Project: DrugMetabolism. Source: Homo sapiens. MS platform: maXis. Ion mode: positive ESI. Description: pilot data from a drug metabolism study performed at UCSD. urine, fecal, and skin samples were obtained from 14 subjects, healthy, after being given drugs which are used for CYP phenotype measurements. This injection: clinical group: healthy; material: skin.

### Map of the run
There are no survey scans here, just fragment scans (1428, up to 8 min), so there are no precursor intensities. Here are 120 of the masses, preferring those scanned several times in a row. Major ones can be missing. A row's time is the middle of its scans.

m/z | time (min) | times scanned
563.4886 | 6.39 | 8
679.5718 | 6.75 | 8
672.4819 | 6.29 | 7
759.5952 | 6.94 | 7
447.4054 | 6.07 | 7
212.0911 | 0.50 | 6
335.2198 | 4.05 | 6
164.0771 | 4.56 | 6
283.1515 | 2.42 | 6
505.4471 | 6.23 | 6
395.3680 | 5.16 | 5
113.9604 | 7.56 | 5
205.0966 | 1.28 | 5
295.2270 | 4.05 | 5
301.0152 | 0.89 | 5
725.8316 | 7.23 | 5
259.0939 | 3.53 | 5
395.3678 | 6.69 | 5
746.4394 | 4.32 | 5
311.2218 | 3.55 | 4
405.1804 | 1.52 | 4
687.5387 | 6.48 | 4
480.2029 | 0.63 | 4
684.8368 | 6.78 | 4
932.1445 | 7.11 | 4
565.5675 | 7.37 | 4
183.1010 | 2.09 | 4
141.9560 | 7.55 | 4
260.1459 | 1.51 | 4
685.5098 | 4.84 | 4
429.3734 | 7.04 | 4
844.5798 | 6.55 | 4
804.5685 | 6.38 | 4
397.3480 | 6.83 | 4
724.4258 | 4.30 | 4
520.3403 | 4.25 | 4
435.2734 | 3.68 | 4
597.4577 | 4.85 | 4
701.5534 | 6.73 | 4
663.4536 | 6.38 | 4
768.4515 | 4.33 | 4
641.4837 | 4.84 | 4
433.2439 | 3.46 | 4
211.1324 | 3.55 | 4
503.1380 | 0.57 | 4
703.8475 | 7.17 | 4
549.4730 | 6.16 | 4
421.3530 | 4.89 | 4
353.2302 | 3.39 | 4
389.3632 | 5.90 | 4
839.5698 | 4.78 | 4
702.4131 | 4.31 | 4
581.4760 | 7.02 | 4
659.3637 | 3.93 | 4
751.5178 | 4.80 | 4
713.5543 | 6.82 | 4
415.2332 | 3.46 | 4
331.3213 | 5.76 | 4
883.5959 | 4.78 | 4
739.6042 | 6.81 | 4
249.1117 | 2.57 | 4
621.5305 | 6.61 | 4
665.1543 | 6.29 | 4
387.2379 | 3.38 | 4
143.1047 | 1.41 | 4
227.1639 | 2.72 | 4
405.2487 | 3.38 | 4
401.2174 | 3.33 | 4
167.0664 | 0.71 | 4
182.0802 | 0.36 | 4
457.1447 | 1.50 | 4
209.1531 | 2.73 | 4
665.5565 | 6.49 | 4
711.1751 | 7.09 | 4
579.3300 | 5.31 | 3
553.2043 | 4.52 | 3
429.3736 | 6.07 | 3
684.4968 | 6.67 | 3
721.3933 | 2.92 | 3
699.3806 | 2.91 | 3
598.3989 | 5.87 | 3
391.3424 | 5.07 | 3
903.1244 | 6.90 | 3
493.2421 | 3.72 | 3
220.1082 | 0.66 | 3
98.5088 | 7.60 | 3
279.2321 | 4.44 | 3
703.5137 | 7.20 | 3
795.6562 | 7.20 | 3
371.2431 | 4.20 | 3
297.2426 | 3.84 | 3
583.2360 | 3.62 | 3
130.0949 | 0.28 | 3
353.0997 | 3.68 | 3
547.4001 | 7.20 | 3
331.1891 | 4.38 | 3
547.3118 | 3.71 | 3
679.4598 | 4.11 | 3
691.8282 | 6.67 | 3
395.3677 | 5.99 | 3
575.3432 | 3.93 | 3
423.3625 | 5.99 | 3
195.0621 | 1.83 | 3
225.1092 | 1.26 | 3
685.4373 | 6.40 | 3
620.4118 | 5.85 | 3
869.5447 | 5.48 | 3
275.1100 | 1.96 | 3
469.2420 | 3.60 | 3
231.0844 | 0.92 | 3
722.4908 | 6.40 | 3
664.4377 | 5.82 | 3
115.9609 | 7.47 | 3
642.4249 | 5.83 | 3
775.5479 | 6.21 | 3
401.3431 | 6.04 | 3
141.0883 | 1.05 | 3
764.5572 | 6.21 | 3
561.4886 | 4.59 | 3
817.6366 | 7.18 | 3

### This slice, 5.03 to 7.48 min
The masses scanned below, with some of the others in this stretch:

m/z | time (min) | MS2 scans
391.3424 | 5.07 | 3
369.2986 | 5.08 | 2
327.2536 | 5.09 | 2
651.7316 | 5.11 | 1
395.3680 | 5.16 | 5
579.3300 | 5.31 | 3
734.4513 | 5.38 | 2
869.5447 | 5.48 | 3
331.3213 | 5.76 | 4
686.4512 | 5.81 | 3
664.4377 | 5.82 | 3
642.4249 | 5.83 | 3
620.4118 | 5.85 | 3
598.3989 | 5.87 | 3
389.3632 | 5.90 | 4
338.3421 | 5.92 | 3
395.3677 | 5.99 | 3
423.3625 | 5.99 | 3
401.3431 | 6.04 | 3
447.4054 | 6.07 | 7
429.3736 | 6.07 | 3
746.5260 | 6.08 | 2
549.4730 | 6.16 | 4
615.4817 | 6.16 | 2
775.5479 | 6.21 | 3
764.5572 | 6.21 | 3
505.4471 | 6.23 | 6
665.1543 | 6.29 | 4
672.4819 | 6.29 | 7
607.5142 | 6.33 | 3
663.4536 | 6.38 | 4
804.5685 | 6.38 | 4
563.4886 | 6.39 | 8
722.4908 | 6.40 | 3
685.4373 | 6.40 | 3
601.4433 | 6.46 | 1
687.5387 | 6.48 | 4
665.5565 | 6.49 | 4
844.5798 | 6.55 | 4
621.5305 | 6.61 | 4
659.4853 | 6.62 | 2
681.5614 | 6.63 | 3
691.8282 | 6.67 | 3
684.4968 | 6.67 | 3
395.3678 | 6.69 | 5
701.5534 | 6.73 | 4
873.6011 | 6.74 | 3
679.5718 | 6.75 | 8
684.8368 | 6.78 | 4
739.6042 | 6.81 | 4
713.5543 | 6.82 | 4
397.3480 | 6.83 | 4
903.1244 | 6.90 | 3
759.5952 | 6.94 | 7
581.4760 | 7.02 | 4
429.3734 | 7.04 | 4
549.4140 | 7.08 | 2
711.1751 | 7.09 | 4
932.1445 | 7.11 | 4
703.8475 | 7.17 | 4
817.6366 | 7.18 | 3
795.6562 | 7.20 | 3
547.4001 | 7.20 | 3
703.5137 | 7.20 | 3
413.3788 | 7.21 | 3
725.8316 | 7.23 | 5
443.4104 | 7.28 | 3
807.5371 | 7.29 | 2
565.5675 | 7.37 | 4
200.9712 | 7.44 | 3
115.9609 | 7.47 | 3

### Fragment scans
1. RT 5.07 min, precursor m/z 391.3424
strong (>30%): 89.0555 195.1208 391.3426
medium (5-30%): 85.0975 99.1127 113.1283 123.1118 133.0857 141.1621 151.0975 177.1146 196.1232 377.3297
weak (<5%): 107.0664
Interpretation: Ion C22H47O5+, likely [M+H]+ of C22H46O5; structure open. A better scan would help confirm this. Estimated probability 0.78.
Possible structures for C22H46O5 [M+H]+ (probability):
  0.28 2-[2-[2-(2-tetradecoxyethoxy)ethoxy]ethoxy]ethanol, CCCCCCCCCCCCCCOCCOCCOCCOCCO
  0.05 2-[2-[2-(2-tetradecan-6-yloxyethoxy)ethoxy]ethoxy]ethanol, CCCCCCCCC(CCCCC)OCCOCCOCCOCCO
  0.03 2-[2-[2-(2-tetradecan-7-yloxyethoxy)ethoxy]ethoxy]ethanol, CCCCCCCC(CCCCCC)OCCOCCOCCOCCO
  0.64 other

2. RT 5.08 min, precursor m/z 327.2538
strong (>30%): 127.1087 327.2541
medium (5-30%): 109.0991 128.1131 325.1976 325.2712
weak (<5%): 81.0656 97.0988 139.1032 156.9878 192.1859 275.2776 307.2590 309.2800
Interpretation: Ion formula probably C19H35O4+.

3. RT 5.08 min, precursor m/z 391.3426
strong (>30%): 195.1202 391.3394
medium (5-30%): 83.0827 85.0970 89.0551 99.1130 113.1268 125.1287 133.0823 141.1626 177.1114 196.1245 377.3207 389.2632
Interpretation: Ion C22H47O5+, likely [M+H]+ of C22H46O5; structure open. A better scan would help confirm this. Estimated probability 0.78.
Possible structures for C22H46O5 [M+H]+ (probability):
  0.28 2-[2-[2-(2-tetradecoxyethoxy)ethoxy]ethoxy]ethanol, CCCCCCCCCCCCCCOCCOCCOCCOCCO
  0.05 2-[2-[2-(2-tetradecan-6-yloxyethoxy)ethoxy]ethoxy]ethanol, CCCCCCCCC(CCCCC)OCCOCCOCCOCCO
  0.03 2-[2-[2-(2-tetradecan-7-yloxyethoxy)ethoxy]ethoxy]ethanol, CCCCCCCC(CCCCCC)OCCOCCOCCOCCO
  0.64 other

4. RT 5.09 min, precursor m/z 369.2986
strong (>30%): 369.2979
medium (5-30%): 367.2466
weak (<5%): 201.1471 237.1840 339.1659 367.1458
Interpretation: Ion formula probably C22H41O4+. A better scan would help confirm this.

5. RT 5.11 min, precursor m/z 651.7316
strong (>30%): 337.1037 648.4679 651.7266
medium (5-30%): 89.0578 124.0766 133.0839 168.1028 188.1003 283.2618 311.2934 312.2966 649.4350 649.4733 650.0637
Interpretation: Fragments with one fitting formula: 124.0766 C7H10NO+, 89.0578 C4H9O2+. Often a marker: 89.0578 (polyethylene glycol unit); isomers are possible. No formula scored well. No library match.

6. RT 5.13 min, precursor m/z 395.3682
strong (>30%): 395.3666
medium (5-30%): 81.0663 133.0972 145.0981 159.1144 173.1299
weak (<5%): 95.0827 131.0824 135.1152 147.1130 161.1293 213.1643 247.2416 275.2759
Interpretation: Fragment formulas: 173.1299 C13H17+, 159.1144 C12H15+. Ion formula probably C29H47+.

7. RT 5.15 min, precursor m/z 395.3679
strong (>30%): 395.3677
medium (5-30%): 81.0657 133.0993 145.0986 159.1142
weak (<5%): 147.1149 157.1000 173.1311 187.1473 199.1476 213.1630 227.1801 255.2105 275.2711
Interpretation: Fragment formulas: 147.1149 C11H15+, 133.0993 C10H13+. Ion formula probably C29H47+. Estimated probability 0.88. Likely class: Steroids and steroid derivatives.
Possible structures (probability):
  0.19 Ikshusterol, CCC(CCC(C)C1CCC2C3C(O)C=C4CC(O)CCC4(C)C3CCC12C)C(C)C as [M+H-2H2O]+
  0.04 Stigmast-4-ene-3,6-diol, CCC(CCC(C)C1CCC2C3CC(O)C4=CC(O)CCC4(C)C3CCC12C)C(C)C as [M+H-2H2O]+
  0.04 CCC(CCC(C)C1CCC2C3C=CC4=CC=CCC4(C)C3CCC12C)C(C)C as [M+H]+
  0.73 other

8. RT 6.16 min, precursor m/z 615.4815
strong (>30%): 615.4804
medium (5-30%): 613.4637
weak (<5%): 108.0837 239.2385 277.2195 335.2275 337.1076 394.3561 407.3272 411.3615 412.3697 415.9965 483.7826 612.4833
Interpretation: No formula scored well. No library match.

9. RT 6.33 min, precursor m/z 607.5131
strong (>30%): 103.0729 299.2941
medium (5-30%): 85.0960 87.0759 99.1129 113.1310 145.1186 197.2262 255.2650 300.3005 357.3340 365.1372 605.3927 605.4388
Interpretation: Fragments with one fitting formula: 113.1310 C8H17+. No formula scored well. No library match.

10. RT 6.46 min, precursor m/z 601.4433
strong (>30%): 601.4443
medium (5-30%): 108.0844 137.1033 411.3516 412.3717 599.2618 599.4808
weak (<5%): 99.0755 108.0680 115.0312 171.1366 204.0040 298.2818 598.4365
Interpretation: Ion formula probably C32H66KO7+. This ion alone may not settle the call.

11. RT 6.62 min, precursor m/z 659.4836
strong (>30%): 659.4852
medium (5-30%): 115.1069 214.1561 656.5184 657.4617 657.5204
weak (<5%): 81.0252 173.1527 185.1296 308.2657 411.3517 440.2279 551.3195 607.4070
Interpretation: Ion formula probably C35H72KO8+. This ion alone may not settle the call.

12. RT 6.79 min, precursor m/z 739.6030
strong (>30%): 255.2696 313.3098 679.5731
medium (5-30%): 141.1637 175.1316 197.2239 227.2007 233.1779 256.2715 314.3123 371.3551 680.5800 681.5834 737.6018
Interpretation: Fragments with one fitting formula: 141.1637 C10H21+. No formula scored well. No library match.

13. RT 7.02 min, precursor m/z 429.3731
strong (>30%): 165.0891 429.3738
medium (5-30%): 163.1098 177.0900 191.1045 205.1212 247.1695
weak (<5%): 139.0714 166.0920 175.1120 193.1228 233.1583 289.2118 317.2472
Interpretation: Fragment formulas: 191.1045 C12H15O2+, 165.0891 C10H13O2+. Ion formula probably C29H49O2+. Estimated probability 0.56.
Possible structures for C29H48O2 [M+H]+ (probability):
  0.22 CC(=CCCC(C)CCCC1(C)CCc2c(C)c(O)c(C)c(C)c2O1)CCCC(C)C
  0.05 Stigmastane-3,6-dione, CCC(CCC(C)C1CCC2C3CC(=O)C4CC(=O)CCC4(C)C3CCC12C)C(C)C
  0.05 C=C(C)C(CCC(C)CCCC(C)C)CCC1(C)CCc2c(C)c(O)c(C)c(C)c2O1
  0.04 CCC(CCC(C)C1CCC2C3C(=O)C=C4CC(O)CCC4(C)C3CCC12C)C(C)C
  0.64 other

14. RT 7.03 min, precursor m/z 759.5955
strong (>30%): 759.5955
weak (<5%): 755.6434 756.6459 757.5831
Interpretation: Ion formula probably C41H84NaO10+. This ion alone may not settle the call.

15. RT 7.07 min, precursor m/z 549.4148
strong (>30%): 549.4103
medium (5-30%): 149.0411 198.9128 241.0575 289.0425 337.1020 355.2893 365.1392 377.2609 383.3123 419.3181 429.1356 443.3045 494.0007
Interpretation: Ion formula probably C31H58NaO6+. A better scan would help confirm this.

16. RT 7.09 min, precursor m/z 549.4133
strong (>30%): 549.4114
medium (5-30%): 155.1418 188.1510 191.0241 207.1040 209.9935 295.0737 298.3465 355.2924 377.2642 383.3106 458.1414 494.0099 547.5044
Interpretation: Ion formula probably C31H58NaO6+. A better scan would help confirm this.

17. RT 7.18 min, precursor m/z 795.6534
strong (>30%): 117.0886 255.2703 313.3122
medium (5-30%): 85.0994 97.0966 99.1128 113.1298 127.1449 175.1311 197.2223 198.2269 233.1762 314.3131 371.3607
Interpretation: Fragments with one fitting formula: 85.0994 C6H13+. No formula scored well. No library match.

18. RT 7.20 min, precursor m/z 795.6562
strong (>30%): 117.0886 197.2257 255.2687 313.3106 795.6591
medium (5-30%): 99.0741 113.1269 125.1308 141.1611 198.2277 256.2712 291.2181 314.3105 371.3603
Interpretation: Fragments with one fitting formula: 125.1308 C9H17+. No formula scored well. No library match.

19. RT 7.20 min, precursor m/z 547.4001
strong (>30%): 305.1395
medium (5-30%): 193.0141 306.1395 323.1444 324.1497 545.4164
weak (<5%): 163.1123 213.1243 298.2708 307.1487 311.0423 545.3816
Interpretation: Fragment formulas: 323.1444 C17H23O6+, 305.1395 C17H21O5+, 193.0141 C9H5O5+. Ion C33H55O6+, likely [M+H]+ of C33H54O6; structure open. Estimated probability 0.92. Likely class: Benzene and substituted derivatives.

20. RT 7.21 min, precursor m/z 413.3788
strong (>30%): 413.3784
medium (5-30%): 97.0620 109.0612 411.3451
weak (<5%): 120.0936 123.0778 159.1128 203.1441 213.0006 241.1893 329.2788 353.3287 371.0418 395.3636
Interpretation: Fragments: 395.3636 C29H47+, 203.1441 C14H19O+. Ion formula probably C29H49O+.

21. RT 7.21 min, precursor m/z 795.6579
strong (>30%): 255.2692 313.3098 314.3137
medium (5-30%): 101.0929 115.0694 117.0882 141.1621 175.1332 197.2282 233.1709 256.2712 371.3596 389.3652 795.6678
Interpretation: Fragments with one fitting formula: 141.1621 C10H21+. No formula scored well. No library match.

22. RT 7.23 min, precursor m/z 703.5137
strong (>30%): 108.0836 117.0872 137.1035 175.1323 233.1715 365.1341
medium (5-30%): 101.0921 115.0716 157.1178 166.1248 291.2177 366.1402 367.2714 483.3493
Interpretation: No formula scored well. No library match.

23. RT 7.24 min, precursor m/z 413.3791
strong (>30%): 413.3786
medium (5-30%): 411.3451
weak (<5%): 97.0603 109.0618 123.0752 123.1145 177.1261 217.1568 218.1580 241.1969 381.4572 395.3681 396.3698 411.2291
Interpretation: Neutral losses: H2O to 395.3681. Ion formula probably C29H49O+. A better scan would help confirm this.

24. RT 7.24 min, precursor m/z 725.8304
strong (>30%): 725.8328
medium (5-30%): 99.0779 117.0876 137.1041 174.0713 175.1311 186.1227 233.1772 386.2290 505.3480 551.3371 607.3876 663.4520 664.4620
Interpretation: No formula scored well. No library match.

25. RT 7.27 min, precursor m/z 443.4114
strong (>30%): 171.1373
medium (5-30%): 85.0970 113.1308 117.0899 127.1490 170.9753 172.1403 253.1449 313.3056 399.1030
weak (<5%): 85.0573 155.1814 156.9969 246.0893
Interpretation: Candidate ion formulas, none certain: C27H55O4+, score 0.55. Top candidate: [M+H]+ of C27H54O4. If C27H55O4+: assigned product ions: 171.1373 C10H19O2+, 117.0899 C6H13O2+. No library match.

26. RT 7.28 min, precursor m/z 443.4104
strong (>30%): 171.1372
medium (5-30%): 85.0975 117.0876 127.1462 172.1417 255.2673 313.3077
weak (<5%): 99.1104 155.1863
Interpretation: Ion formula probably C27H55O4+. Estimated probability 0.53.
Possible structures for C27H54O4 [M+H]+ (probability):
  0.07 2-(2-pentadecoxyethoxy)ethyl octanoate, CCCCCCCCCCCCCCCOCCOCCOC(=O)CCCCCCC
  0.06 2-(2-pentadecoxyethoxy)ethyl 2-ethylhexanoate, CCCCCCCCCCCCCCCOCCOCCOC(=O)C(CC)CCCC
  0.87 other

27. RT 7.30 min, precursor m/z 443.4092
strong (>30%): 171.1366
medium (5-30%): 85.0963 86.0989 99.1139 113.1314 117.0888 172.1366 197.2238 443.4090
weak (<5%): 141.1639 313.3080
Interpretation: Candidate ion formulas, none certain: C27H55O4+, score 0.66. Top candidate: [M+H]+ of C27H54O4. If C27H55O4+: peaks explained: 171.1366 C10H19O2+, 117.0888 C6H13O2+, 113.1314 C8H17+. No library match.

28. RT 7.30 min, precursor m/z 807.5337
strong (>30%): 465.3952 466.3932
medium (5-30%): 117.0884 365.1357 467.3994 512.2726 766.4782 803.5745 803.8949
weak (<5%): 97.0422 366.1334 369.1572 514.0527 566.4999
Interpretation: Ion formula probably C44H81KO8P+. This ion alone may not settle the call. Estimated probability 0.68.

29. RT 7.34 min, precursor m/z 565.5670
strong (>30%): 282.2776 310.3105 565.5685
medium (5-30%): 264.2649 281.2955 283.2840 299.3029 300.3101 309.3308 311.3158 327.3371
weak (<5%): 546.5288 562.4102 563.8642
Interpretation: Assigned ions: 327.3371 C20H43N2O+, 310.3105 C20H40NO+, 299.3029 C18H39N2O+, 282.2776 C18H36NO+, 281.2955 C18H37N2+, 264.2649 C18H34N+. Likely N-[2-(hexadecanoylamino)ethyl]octadecanamide, CCCCCCCCCCCCCCCCCC(=O)NCCNC(=O)CCCCCCCCCCCCCCC or a close isomer (C36H72N2O2, [M+H]+). Estimated probability 0.71.

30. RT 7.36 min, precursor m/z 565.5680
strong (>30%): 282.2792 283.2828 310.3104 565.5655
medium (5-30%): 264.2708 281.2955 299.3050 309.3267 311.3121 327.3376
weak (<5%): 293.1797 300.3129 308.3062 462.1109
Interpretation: Likely N-[2-(hexadecanoylamino)ethyl]octadecanamide, CCCCCCCCCCCCCCCCCC(=O)NCCNC(=O)CCCCCCCCCCCCCCC or a close isomer (C36H72N2O2, [M+H]+). Estimated probability 0.72.

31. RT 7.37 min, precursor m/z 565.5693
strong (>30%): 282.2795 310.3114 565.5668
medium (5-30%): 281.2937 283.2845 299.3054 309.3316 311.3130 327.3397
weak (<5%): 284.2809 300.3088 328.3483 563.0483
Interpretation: Fragments: 310.3114 C20H40NO+, 282.2795 C18H36NO+, 281.2937 C18H37N2+. Likely N-[2-(hexadecanoylamino)ethyl]octadecanamide, CCCCCCCCCCCCCCCCCC(=O)NCCNC(=O)CCCCCCCCCCCCCCC or a close isomer (C36H72N2O2, [M+H]+). Estimated probability 0.71.

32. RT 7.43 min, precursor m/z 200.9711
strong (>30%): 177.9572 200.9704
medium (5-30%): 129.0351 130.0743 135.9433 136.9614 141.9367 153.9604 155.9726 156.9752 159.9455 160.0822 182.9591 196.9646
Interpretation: Reads as inorganic or metal-containing ion. A better scan would help confirm this. Estimated probability 0.78.

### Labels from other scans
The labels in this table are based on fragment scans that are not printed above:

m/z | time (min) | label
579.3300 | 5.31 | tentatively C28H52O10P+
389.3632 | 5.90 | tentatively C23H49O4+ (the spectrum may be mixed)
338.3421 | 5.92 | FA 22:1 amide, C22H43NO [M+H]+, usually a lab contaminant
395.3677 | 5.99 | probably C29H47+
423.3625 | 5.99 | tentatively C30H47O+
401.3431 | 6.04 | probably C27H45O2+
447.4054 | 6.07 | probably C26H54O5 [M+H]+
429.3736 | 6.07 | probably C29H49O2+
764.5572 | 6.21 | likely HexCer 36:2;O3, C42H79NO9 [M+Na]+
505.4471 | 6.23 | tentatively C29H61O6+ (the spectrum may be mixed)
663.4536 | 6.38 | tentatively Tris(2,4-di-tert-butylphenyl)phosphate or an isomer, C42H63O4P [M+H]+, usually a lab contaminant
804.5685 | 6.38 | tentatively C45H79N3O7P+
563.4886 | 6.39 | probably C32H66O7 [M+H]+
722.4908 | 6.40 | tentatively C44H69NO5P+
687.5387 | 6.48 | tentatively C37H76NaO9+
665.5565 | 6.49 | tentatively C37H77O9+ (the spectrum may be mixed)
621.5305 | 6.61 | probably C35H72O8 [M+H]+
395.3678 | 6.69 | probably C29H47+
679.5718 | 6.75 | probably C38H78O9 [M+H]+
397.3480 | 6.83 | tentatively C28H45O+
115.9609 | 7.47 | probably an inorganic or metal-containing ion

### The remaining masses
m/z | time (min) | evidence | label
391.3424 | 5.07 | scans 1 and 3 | probably C22H46O5 [M+H]+
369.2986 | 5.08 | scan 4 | tentatively C22H41O4+
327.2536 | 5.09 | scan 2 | tentatively C19H35O4+
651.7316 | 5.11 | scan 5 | unknown
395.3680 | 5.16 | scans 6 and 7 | tentatively C29H47+
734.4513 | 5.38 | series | probably an ethoxylated polymer, one of a series with steps of C2H4O
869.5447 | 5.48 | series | probably an ethoxylated polymer, one of a series with steps of C2H4O
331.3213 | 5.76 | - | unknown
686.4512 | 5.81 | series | probably an ethoxylated polymer, one of a series with steps of C2H4O
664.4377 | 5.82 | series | probably an ethoxylated polymer, one of a series with steps of C2H4O
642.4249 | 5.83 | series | probably an ethoxylated polymer, one of a series with steps of C2H4O
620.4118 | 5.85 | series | probably an ethoxylated polymer, one of a series with steps of C2H4O
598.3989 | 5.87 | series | probably an ethoxylated polymer, one of a series with steps of C2H4O
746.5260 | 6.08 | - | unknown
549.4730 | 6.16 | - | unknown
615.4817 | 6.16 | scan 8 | unknown
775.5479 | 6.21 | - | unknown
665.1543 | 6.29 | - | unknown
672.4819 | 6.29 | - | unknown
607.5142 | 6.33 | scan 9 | unknown
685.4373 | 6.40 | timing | probably [M+Na]+ of the molecule that gives 663.4536 (tentatively Tris(2,4-di-tert-butylphenyl)phosphate or an isomer), usually a lab contaminant
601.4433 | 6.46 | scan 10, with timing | probably [M+K]+ of the molecule that gives 563.4886 (C32H66O7)
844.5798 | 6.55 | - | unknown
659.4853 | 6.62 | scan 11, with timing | probably [M+K]+ of the molecule that gives 621.5305 (C35H72O8)
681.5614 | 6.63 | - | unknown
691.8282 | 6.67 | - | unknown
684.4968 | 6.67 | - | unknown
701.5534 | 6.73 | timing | probably [M+Na]+ of the molecule that gives 679.5718 (C38H78O9)
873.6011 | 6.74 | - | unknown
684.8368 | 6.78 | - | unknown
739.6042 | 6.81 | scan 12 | unknown
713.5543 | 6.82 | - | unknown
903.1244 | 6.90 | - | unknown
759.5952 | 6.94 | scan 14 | tentatively C41H84NaO10+
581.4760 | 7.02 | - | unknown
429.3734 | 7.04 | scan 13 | tentatively C29H49O2+
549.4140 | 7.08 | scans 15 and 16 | tentatively C31H58NaO6+
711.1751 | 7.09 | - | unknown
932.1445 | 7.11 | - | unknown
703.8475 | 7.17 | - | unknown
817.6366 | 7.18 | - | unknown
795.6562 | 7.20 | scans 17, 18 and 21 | unknown
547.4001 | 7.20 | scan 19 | probably C33H54O6 [M+H]+
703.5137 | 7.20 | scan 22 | unknown
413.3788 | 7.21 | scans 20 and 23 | tentatively C29H49O+
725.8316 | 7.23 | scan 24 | unknown
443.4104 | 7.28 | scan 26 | tentatively C27H55O4+
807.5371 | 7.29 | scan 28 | tentatively C44H81KO8P+
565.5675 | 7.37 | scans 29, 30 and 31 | likely N-[2-(hexadecanoylamino)ethyl]octadecanamide or an isomer, C36H72N2O2 [M+H]+, usually a lab contaminant
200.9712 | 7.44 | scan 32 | probably an inorganic or metal-containing ion

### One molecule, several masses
- At 6.38 min, 2 masses probably come from one molecule, tentatively Tris(2,4-di-tert-butylphenyl)phosphate or an isomer (C42H63O4P), usually a lab contaminant: 663.4536 [M+H]+ and 685.4373 [M+Na]+.
- At 6.39 min, 2 masses probably come from one molecule, C32H66O7: 563.4886 [M+H]+ and 601.4433 [M+K]+.
- At 6.61 min, 2 masses probably come from one molecule, C35H72O8: 621.5305 [M+H]+ and 659.4853 [M+K]+.
- At 6.75 min, 2 masses probably come from one molecule, C38H78O9: 679.5718 [M+H]+ and 701.5534 [M+Na]+.